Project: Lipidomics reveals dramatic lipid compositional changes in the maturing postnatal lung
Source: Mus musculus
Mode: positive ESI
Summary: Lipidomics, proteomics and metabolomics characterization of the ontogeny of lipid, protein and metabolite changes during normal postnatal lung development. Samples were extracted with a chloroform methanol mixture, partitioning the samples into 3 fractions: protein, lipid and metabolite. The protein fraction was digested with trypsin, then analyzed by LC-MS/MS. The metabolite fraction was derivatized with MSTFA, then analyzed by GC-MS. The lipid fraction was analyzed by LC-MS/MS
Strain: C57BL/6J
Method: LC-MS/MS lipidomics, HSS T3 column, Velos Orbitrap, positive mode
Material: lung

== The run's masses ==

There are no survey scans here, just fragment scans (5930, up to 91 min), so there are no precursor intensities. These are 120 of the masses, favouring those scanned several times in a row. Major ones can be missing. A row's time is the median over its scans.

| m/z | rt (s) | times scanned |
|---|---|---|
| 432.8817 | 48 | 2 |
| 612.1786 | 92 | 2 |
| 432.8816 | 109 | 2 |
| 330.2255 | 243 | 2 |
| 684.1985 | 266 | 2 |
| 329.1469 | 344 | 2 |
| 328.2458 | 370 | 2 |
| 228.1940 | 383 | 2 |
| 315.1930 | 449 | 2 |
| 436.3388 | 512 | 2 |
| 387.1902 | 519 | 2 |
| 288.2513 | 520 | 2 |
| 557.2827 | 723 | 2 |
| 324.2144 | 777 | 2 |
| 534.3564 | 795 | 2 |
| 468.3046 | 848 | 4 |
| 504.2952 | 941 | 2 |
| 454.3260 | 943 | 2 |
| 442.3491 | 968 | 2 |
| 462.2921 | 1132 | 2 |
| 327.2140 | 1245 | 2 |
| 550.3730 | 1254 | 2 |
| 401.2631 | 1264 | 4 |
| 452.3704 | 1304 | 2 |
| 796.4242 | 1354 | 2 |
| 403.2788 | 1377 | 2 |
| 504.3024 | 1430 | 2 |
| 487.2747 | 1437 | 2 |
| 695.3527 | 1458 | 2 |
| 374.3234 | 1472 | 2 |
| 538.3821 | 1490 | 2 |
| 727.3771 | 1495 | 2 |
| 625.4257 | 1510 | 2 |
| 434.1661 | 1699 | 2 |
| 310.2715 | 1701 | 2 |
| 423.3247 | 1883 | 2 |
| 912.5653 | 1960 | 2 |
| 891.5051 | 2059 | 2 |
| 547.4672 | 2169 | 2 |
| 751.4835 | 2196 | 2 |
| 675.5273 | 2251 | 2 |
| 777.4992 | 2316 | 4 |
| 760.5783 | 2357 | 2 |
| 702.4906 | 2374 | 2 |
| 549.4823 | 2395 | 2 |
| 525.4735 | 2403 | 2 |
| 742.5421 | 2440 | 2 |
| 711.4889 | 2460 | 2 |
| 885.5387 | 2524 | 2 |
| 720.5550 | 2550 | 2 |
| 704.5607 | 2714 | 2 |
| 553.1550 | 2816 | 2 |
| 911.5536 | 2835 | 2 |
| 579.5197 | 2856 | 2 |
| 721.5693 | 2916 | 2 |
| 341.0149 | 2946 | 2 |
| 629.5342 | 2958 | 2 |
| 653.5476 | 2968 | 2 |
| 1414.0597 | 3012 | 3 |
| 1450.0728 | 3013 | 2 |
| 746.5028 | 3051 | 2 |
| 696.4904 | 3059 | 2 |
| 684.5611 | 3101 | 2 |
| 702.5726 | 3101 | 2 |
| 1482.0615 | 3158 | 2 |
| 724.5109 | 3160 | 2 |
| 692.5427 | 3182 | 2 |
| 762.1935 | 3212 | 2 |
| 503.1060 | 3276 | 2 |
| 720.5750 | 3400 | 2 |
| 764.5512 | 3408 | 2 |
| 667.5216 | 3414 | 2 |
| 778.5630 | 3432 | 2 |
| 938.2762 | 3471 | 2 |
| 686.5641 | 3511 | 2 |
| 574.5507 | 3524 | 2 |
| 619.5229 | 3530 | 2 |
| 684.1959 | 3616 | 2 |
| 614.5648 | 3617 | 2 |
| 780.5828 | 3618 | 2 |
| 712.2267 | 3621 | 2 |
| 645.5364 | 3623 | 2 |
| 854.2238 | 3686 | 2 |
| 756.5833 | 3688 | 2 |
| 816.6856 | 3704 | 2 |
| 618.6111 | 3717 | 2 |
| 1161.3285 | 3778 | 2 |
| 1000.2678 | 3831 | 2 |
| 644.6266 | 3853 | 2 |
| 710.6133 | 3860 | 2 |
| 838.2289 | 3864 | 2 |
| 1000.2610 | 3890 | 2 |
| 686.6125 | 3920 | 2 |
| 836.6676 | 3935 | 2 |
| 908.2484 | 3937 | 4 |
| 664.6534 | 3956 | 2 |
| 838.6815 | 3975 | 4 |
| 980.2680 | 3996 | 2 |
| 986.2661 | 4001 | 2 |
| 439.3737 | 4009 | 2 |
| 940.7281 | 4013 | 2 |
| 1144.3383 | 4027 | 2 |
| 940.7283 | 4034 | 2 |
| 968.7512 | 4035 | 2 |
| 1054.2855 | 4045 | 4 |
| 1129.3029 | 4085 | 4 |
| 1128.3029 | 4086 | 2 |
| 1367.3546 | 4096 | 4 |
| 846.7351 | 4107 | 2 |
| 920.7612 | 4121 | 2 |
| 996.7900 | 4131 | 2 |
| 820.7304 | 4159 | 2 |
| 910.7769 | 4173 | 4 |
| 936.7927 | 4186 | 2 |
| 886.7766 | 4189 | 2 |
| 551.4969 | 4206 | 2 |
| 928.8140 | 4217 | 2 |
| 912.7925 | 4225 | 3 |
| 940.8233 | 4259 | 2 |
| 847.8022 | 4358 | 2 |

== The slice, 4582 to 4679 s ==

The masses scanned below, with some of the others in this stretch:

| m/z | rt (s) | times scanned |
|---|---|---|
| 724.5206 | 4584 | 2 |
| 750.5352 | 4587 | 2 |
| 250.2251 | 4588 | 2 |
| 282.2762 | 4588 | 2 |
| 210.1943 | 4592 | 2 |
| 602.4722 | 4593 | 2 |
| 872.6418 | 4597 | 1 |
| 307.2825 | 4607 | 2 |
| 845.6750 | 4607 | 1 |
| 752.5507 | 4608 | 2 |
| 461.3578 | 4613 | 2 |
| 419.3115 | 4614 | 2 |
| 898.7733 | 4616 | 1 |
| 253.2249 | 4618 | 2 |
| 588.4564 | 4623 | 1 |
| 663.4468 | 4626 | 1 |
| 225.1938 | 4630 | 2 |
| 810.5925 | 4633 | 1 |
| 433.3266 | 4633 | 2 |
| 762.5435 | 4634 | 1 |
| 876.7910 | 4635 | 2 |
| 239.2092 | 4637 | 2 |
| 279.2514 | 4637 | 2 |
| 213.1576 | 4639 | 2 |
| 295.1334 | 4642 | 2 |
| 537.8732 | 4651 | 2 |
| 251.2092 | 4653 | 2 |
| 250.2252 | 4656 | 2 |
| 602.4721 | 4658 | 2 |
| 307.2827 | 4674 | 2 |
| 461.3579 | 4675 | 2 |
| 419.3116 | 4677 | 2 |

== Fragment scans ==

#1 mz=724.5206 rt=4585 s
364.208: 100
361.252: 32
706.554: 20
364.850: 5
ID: Ion formula C41H75NO7P+; adduct and structure open. This scan alone may not settle the call.

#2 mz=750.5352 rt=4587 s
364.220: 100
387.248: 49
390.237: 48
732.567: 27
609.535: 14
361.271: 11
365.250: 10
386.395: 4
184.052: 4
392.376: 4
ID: Tentative composition C43H77NO7P+.

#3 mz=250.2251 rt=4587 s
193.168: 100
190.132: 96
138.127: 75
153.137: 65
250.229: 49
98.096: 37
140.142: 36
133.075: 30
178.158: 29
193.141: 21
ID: Small ions: 153.137 C9H17N2+, 140.142 C9H18N+, 138.127 C9H16N+, 98.096 C6H12N+. Formula: undetermined. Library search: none.

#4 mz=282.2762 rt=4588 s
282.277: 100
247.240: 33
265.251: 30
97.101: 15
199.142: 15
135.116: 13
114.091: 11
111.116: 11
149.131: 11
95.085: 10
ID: Tentatively the lipid FA 18:1 amide (C18H35NO, [M+H]+). Estimated probability 0.60.
Assigned peaks: 95.085 C7H11+ | 97.101 C7H13+ | 111.116 C8H15+ | 114.091 C6H12NO+ | 135.116 C10H15+ | 149.131 C11H17+ | 247.240 C18H31+ | 265.251 C18H33O+ | 282.277 C18H36NO+ (precursor)

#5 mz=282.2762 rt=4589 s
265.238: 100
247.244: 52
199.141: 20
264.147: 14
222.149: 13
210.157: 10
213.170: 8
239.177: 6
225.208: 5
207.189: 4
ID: Tentative composition C18H36NO+.

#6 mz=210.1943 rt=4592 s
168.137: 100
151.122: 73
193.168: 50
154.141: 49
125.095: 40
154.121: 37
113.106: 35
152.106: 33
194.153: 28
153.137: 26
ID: Ion formula C12H24N3+; adduct and structure open. This scan alone may not settle the call.

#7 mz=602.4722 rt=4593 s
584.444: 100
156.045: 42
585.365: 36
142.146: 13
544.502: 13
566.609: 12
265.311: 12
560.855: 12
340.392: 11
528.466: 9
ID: Tentative composition C37H64NO5+. This scan alone may not settle the call.

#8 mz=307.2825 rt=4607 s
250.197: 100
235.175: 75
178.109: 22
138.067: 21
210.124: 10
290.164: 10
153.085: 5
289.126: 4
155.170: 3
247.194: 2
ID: Ion formula C18H35N4+; adduct and structure open. This scan alone may not settle the call. Some main peaks are unassigned, so the spectrum may be mixed.

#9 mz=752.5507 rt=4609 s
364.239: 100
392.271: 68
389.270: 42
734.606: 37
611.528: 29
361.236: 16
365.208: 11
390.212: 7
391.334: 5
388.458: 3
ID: Tentatively the lipid PE O-38:5 (C43H78NO7P, [M+H]+). Estimated probability 0.61.
Assigned peaks: 361.236 C22H33O4+ | 389.270 C27H35NO+• | 391.334 C29H43+

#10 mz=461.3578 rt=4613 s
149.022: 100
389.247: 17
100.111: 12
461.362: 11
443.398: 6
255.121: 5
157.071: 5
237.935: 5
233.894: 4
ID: C29H49O4+; most likely C29H48O4 as [M+H]+. No structure assigned. Estimated probability 0.79. Likely class: Benzene and substituted derivatives.
Chance of each structure for C29H48O4 [M+H]+: 1-O-decyl 2-O-undecyl benzene-1,2-dicarboxylate, CCCCCCCCCCCOC(=O)c1ccccc1C(=O)OCCCCCCCCCC, p=20% | 2-henicosoxycarbonylbenzoic acid, CCCCCCCCCCCCCCCCCCCCCOC(=O)c1ccccc1C(=O)O, p=7% | none of these, p=73%
Assigned peaks: 149.022 C8H5O3+ | 461.362 C29H49O4+ (precursor)

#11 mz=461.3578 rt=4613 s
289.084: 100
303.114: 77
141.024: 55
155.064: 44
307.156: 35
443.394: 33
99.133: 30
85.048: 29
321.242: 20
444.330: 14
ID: Tentative composition C29H49O4+. This scan alone may not settle the call. Some main peaks are unassigned, so the spectrum may be mixed.

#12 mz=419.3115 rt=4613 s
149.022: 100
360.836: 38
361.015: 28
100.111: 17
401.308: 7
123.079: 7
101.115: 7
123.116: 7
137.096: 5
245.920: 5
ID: Small ions: 137.096 C9H13O+, 123.116 C9H15+, 100.111 C6H14N+. Formula: undetermined. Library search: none.

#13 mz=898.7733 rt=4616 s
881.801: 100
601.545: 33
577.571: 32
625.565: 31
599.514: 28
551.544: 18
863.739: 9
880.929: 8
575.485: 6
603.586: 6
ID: Tentative composition C55H105NNaO6+. This ion alone may not settle the call.

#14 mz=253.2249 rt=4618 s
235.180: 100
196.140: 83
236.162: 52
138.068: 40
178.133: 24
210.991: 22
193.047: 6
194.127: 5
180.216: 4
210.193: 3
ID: Ion formula C15H29N2O+; adduct and structure open. This scan alone may not settle the call. Some main peaks are unassigned, so the spectrum may be mixed.

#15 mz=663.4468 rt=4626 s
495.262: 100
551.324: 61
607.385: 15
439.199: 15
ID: Likely Tris(2,4-di-tert-butylphenyl)phosphate, CC(C)(C)c1ccc(OP(=O)(Oc2ccc(C(C)(C)C)cc2C(C)(C)C)Oc2ccc(C(C)(C)C)cc2C(C)(C)C)c(C(C)(C)C)c1 or a close isomer (C42H63O4P, [M+H]+). Estimated probability 0.75.
Chance of each structure for C42H63O4P [M+H]+: Tris(2,4-di-tert-butylphenyl)phosphate, CC(C)(C)c1ccc(OP(=O)(Oc2ccc(C(C)(C)C)cc2C(C)(C)C)Oc2ccc(C(C)(C)C)cc2C(C)(C)C)c(C(C)(C)C)c1, p=40% | tris(3,5-ditert-butylphenyl) phosphate, CC(C)(C)c1cc(OP(=O)(Oc2cc(C(C)(C)C)cc(C(C)(C)C)c2)Oc2cc(C(C)(C)C)cc(C(C)(C)C)c2)cc(C(C)(C)C)c1, p=4% | none of these, p=56%
Assigned peaks: 439.199 C26H32O4P+ | 495.262 C30H40O4P+ | 551.324 C34H48O4P+ | 607.385 C38H56O4P+

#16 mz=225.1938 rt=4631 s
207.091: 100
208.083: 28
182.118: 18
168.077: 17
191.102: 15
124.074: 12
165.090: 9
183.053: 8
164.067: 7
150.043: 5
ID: Ion formula C13H25N2O+; adduct and structure open. This scan alone may not settle the call. Some main peaks are unassigned, so the spectrum may be mixed.

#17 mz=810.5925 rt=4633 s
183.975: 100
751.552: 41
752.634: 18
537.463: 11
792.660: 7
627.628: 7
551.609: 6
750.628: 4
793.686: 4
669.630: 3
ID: Tentative composition C46H85NO8P+. Estimated probability 0.73.
Assigned peaks: 551.609 C38H79O+

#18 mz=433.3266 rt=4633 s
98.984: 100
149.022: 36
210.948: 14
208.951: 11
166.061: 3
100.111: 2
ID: Tentative composition C27H45O4+. Some main peaks are unassigned, so the spectrum may be mixed.

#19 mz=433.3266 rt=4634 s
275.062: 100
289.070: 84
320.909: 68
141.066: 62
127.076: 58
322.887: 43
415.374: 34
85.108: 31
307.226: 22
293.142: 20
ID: Tentative composition C27H45O4+. This scan alone may not settle the call. Some main peaks are unassigned, so the spectrum may be mixed.

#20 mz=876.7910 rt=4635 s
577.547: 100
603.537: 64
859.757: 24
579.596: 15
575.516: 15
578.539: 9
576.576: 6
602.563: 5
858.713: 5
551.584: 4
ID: Ion formula C55H106NO6+; adduct and structure open.

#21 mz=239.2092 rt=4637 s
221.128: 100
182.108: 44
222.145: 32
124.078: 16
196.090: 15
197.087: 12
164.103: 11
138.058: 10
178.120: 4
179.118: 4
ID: Ion formula C14H27N2O+; adduct and structure open. This scan alone may not settle the call. Some main peaks are unassigned, so the spectrum may be mixed.

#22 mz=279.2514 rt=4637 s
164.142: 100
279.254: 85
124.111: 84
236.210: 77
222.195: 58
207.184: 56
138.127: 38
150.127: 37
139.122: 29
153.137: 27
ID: C16H31N4+; most likely C16H30N4 as [M+H]+. No structure assigned. Estimated probability 0.74.
Assigned peaks: 124.111 C8H14N+ | 138.127 C9H16N+ | 139.122 C8H15N2+ | 150.127 C10H16N+ | 153.137 C9H17N2+ | 164.142 C11H18N+ | 207.184 C13H23N2+ | 222.195 C13H24N3+ | 236.210 C14H26N3+ | 279.254 C16H31N4+ (precursor)

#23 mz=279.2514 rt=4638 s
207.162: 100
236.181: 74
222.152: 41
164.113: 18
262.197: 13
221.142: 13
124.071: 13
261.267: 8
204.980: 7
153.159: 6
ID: Tentative composition C16H31N4+. This scan alone may not settle the call. Some main peaks are unassigned, so the spectrum may be mixed.

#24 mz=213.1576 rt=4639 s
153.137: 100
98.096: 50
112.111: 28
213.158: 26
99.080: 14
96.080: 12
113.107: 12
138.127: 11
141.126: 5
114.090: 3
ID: Ion formula C11H21N2O2+; adduct and structure open. Estimated probability 0.99.
Assigned peaks: 96.080 C6H10N+ | 98.096 C6H12N+ | 99.080 C6H11O+ | 112.111 C7H14N+ | 113.107 C6H13N2+ | 138.127 C9H16N+ | 141.126 C9H17O+ | 153.137 C9H17N2+ | 213.158 C11H21N2O2+ (precursor)

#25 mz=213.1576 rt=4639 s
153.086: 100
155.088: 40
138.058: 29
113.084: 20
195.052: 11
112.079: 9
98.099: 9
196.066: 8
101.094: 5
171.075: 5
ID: Ion formula C11H21N2O2+; adduct and structure open. This scan alone may not settle the call. Some main peaks are unassigned, so the spectrum may be mixed.

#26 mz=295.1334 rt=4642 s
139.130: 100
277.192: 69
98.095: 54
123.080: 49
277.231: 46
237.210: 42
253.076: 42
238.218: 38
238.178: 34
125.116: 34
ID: Likely siloxane background ion. This scan alone may not settle the call. Estimated probability 0.93.

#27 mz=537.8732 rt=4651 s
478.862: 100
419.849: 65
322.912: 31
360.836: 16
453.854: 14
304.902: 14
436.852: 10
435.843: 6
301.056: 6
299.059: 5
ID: Likely inorganic or metal-containing ion. Estimated probability 0.80.

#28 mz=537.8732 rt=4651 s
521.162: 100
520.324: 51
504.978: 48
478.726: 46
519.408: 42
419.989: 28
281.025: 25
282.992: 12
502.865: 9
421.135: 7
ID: Likely inorganic or metal-containing ion. This scan alone may not settle the call. Estimated probability 0.78.

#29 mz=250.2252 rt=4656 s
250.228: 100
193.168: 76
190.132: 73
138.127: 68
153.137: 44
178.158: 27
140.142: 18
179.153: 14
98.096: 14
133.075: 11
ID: Small ions: 153.137 C9H17N2+, 140.142 C9H18N+, 138.127 C9H16N+, 98.096 C6H12N+. Formula: undetermined. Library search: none.

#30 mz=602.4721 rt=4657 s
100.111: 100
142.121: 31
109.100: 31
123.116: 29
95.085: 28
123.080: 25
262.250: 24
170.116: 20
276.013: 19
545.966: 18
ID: Tentative composition C37H64NO5+. Estimated probability 0.77.
Chance of each structure for C37H63NO5 [M+H]+: COC1CC23COCC(C)(C1OCC(C)(N)C(C)C)C2CCC1C3=CCC2(C)C(C(=O)O)C(C)(C(C)C(C)C)CCC12C, p=13% | none of these, p=87%
Assigned peaks: 95.085 C7H11+ | 100.111 C6H14N+ | 109.100 C8H13+ | 123.080 C8H11O+ | 123.116 C9H15+ | 142.121 C8H16NO+ | 170.116 C9H16NO2+ | 262.250 C18H32N+

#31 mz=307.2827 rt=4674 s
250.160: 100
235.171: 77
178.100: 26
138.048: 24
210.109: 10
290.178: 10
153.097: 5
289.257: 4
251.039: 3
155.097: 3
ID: Ion formula C18H35N4+; adduct and structure open. This scan alone may not settle the call. Some main peaks are unassigned, so the spectrum may be mixed.

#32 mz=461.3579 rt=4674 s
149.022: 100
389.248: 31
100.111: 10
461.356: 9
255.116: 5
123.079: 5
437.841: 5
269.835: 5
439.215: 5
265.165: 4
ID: C29H49O4+; most likely C29H48O4 as [M+H]+. No structure assigned. Estimated probability 0.78.
Chance of each structure for C29H48O4 [M+H]+: 1-O-decyl 2-O-undecyl benzene-1,2-dicarboxylate, CCCCCCCCCCCOC(=O)c1ccccc1C(=O)OCCCCCCCCCC, p=20% | 2-henicosoxycarbonylbenzoic acid, CCCCCCCCCCCCCCCCCCCCCOC(=O)c1ccccc1C(=O)O, p=7% | none of these, p=73%
Assigned peaks: 123.079 C8H11O+ | 149.022 C8H5O3+ | 461.356 C29H49O4+ (precursor)

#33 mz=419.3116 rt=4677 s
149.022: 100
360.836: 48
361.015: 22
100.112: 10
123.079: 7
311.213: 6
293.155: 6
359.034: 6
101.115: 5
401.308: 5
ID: [M+H]+ of C26H42O4; a weak lead is Diisononyl phthalate, CC(C)CCCCCCOC(=O)c1ccccc1C(=O)OCCCCCCC(C)C or something close to it. Estimated probability 0.54.
Chance of each structure for C26H42O4 [M+H]+: Diisononyl phthalate, CC(C)CCCCCCOC(=O)c1ccccc1C(=O)OCCCCCCC(C)C, p=24% | none of these, p=76%
Assigned peaks: 123.079 C8H11O+ | 149.022 C8H5O3+

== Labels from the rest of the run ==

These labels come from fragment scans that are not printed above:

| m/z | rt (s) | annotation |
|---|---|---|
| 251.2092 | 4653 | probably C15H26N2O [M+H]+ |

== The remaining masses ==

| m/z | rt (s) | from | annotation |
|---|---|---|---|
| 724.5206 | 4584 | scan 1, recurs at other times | probably C41H75NO7P+ (perhaps background, or a peak's tail) |
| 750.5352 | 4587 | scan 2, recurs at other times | tentatively C43H77NO7P+ (perhaps background, or a peak's tail) |
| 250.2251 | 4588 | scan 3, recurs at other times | unassigned (perhaps background, or a peak's tail) |
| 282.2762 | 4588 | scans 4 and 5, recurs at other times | tentatively FA 18:1 amide, C18H35NO [M+H]+, usually a lab contaminant (perhaps background, or a peak's tail) |
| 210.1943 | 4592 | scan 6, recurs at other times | probably C12H24N3+ (perhaps background, or a peak's tail) |
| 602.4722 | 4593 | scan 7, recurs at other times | tentatively C37H64NO5+ (perhaps background, or a peak's tail) |
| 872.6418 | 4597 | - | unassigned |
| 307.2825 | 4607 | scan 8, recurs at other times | probably C18H35N4+ (the spectrum may be mixed) (perhaps background, or a peak's tail) |
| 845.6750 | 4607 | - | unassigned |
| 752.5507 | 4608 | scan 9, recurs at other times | tentatively PE O-38:5, C43H78NO7P [M+H]+ (perhaps background, or a peak's tail) |
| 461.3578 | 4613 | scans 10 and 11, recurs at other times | probably C29H48O4 [M+H]+ (perhaps background, or a peak's tail) |
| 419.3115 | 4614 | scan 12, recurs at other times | unassigned (perhaps background, or a peak's tail) |
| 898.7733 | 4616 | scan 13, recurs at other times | tentatively C55H105NNaO6+ (perhaps background, or a peak's tail) |
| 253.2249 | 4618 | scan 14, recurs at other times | probably C15H29N2O+ (the spectrum may be mixed) (perhaps background, or a peak's tail) |
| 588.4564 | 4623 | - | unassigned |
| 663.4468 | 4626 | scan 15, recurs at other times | likely Tris(2,4-di-tert-butylphenyl)phosphate or an isomer, C42H63O4P [M+H]+, usually a lab contaminant (perhaps background, or a peak's tail) |
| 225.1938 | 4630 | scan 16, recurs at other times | probably C13H25N2O+ (the spectrum may be mixed) (perhaps background, or a peak's tail) |
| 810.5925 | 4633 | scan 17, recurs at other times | tentatively C46H85NO8P+ (perhaps background, or a peak's tail) |
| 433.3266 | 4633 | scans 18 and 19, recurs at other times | tentatively C27H45O4+ (the spectrum may be mixed) (perhaps background, or a peak's tail) |
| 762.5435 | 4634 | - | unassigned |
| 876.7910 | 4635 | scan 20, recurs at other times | probably C55H106NO6+ (perhaps background, or a peak's tail) |
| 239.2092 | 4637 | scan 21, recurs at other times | probably C14H27N2O+ (the spectrum may be mixed) (perhaps background, or a peak's tail) |
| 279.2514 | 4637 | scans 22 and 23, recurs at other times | probably C16H30N4 [M+H]+ (perhaps background, or a peak's tail) |
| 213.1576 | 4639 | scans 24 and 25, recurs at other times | C11H21N2O2+ (perhaps background, or a peak's tail) |
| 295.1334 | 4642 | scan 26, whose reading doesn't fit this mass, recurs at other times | unassigned (perhaps background, or a peak's tail) |
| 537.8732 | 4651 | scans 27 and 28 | probably an inorganic or metal-containing ion |
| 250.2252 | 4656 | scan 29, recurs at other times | unassigned (perhaps background, or a peak's tail) |
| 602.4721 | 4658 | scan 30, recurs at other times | tentatively C37H64NO5+ (perhaps background, or a peak's tail) |
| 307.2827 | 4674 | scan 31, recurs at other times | probably C18H35N4+ (the spectrum may be mixed) (perhaps background, or a peak's tail) |
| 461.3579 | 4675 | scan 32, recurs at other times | probably C29H48O4 [M+H]+ (perhaps background, or a peak's tail) |
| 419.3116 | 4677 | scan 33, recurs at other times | tentatively Diisononyl phthalate or an isomer, C26H42O4 [M+H]+, usually a lab contaminant (perhaps background, or a peak's tail) |